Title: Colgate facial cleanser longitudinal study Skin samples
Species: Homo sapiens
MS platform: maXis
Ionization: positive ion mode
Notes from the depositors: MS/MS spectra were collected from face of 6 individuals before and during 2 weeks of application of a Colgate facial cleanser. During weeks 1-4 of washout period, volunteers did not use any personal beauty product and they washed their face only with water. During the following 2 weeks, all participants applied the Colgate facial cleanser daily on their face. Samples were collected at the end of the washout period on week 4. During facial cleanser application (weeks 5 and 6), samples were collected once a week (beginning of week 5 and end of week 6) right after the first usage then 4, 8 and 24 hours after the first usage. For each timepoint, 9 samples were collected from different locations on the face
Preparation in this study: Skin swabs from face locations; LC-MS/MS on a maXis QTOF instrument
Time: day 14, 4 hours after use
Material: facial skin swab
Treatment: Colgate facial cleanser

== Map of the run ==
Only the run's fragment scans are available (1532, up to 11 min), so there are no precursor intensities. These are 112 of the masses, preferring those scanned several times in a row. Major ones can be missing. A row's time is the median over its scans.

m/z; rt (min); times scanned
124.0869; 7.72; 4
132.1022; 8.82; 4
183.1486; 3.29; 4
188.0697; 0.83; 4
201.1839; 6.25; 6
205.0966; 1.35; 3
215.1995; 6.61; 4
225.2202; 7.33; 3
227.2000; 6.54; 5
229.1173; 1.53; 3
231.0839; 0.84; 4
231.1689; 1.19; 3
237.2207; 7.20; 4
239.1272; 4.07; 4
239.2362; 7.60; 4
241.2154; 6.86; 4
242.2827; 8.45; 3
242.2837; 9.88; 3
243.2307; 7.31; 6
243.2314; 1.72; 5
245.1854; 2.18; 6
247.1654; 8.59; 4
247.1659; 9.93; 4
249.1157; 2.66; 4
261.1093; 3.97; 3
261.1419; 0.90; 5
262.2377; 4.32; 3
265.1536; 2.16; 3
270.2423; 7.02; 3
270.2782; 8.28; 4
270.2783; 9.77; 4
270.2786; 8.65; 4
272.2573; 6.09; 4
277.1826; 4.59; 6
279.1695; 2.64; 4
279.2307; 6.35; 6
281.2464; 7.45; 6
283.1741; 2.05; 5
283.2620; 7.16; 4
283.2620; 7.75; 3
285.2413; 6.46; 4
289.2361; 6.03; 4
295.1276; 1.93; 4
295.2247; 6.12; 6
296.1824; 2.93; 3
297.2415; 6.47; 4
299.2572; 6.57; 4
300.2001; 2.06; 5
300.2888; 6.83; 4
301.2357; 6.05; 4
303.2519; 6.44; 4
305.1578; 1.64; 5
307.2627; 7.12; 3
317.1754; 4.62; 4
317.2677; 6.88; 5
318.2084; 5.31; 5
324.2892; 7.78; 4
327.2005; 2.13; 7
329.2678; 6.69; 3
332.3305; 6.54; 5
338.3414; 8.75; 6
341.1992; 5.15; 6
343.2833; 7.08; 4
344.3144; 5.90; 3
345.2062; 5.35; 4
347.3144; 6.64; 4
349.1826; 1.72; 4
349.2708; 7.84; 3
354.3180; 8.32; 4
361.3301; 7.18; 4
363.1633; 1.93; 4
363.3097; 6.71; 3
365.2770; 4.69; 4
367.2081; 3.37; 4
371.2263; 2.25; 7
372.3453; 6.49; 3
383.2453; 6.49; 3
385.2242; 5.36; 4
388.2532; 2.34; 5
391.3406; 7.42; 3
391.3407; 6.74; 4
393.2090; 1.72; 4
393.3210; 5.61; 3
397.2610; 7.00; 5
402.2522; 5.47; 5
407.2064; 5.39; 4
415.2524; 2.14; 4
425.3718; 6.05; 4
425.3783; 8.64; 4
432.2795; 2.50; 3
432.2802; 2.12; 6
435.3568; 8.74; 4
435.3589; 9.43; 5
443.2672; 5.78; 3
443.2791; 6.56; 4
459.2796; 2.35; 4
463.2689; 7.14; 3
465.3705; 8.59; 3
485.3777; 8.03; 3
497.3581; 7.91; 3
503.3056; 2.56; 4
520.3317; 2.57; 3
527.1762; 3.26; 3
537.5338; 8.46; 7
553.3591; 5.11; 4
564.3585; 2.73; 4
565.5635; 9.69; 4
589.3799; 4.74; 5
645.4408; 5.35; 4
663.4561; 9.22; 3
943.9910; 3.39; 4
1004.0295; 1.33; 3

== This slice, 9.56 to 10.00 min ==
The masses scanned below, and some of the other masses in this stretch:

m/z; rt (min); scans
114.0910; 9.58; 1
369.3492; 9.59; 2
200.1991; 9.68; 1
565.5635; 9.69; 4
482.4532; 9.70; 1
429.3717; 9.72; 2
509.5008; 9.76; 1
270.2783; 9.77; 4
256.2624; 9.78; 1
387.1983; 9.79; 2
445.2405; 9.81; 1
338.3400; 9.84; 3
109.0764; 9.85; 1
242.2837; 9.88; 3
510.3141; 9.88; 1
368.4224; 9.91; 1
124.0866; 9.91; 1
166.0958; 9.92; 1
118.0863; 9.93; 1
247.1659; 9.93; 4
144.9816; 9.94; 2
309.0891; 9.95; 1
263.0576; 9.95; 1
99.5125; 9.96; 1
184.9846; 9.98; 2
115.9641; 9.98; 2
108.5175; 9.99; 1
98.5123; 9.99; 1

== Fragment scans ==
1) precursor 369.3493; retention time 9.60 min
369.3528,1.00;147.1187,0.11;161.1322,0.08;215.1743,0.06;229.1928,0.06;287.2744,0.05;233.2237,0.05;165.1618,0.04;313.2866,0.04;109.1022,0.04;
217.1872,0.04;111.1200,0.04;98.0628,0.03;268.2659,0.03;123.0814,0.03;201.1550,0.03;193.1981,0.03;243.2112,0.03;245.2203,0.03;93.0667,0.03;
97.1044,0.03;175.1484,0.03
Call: Tentative composition C27H45+.

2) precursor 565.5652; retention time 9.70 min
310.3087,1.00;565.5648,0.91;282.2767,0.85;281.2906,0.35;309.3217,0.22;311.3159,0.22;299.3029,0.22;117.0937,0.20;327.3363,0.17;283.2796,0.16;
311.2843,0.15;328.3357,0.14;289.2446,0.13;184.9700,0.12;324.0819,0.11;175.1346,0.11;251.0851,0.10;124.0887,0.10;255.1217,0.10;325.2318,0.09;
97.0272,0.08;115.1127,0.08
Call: Tentatively N-[2-(hexadecanoylamino)ethyl]octadecanamide, CCCCCCCCCCCCCCCCCC(=O)NCCNC(=O)CCCCCCCCCCCCCCC or a related isomer (C36H72N2O2, [M+H]+). Confidence 0.69.
Peak formulas, by exact mass: m/z 97.0272 C5H5O2+ | m/z 115.1127 C7H15O+ | m/z 282.2767 C18H36NO+ | m/z 299.3029 C18H39N2O+ | m/z 310.3087 C20H40NO+ | m/z 327.3363 C20H43N2O+ | m/z 565.5648 C36H73N2O2+ precursor

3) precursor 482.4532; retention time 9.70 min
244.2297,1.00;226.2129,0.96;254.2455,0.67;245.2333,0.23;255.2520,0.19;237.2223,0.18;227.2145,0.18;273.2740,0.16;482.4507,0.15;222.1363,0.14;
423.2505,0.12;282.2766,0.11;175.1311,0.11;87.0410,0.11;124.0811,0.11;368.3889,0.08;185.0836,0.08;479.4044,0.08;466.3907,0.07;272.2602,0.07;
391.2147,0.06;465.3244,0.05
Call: The ion is C30H60NO3+. This scan alone may not settle the call. Much of the strong signal is not assigned to this ion.

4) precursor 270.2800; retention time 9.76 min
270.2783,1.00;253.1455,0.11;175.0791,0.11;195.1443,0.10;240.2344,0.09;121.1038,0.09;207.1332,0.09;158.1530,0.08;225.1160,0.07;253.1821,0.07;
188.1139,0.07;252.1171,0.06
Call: Tentative composition C17H36NO+. This scan alone may not settle the call.

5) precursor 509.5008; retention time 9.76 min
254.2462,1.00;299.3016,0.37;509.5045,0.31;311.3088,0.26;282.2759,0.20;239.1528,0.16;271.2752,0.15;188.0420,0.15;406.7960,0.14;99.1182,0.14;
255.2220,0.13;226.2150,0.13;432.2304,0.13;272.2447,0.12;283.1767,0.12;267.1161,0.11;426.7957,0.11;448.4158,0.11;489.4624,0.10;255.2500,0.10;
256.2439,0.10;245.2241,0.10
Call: Tentative composition C32H65N2O2+. This scan alone may not settle the call.

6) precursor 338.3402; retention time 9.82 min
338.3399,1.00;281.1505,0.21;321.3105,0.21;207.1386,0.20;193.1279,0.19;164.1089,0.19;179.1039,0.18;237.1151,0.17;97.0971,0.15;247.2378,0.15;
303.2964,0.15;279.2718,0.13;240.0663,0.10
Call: Tentative composition C22H44NO+. This scan alone may not settle the call.

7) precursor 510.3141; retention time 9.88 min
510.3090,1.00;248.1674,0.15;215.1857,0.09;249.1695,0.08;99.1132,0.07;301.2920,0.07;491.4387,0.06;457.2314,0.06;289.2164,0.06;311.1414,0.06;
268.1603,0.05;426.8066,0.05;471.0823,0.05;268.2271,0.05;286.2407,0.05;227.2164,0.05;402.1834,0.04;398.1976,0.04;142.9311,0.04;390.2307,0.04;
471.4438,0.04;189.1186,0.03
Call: Tentative composition C33H40N3O2+. This scan alone may not settle the call.

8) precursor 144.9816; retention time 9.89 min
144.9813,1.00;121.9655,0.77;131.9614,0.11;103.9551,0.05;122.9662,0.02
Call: Likely inorganic or metal-containing ion. Confidence 0.80.

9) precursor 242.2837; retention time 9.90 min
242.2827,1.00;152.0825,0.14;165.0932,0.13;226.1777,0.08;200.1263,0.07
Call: The ion is C16H36N+.

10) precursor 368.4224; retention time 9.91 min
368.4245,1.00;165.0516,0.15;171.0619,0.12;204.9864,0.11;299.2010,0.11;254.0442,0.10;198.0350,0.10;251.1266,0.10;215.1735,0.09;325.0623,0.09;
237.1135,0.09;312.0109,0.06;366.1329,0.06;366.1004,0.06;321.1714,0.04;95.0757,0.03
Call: Tentative composition C25H54N+. This scan alone may not settle the call.

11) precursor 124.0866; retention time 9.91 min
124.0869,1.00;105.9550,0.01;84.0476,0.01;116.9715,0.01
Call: Tentative composition C6H10N3+.

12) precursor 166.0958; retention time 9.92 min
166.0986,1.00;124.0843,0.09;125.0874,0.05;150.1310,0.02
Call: Tentative composition C8H12N3O+. This scan alone may not settle the call.

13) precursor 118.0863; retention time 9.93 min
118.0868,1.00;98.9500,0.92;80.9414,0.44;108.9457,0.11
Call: Tentative composition C5H12NO2+. Much of the strong signal is not assigned to this ion.

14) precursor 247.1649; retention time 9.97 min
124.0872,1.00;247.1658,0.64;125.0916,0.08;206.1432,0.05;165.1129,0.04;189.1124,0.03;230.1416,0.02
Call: Tentative composition C12H19N6+. This scan alone may not settle the call. Confidence 0.84.
Peak formulas, by exact mass: m/z 124.0872 C6H10N3+ | m/z 247.1658 C12H19N6+ precursor

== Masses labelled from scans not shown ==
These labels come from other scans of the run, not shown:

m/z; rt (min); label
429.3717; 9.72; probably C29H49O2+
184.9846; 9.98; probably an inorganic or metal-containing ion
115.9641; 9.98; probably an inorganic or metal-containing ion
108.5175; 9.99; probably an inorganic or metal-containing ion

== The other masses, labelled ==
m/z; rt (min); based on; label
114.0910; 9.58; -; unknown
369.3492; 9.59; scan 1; tentatively C27H45+
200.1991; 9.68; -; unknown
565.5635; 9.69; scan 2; tentatively N-[2-(hexadecanoylamino)ethyl]octadecanamide or an isomer, C36H72N2O2 [M+H]+, usually a lab contaminant
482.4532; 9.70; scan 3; probably C30H60NO3+ (the spectrum may be mixed)
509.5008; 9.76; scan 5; tentatively C32H65N2O2+
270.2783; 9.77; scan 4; tentatively C17H36NO+
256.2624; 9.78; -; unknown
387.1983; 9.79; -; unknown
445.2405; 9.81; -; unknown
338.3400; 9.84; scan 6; tentatively C22H44NO+
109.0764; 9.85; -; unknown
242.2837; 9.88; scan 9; probably C16H36N+
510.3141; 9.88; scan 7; tentatively C33H40N3O2+
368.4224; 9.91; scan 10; tentatively C25H54N+
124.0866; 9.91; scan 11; tentatively C6H10N3+
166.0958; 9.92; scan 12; tentatively C8H12N3O+
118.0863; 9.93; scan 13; tentatively C5H12NO2+ (the spectrum may be mixed)
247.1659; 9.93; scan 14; tentatively C12H19N6+
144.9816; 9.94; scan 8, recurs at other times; probably an inorganic or metal-containing ion (perhaps background, or a peak's tail)
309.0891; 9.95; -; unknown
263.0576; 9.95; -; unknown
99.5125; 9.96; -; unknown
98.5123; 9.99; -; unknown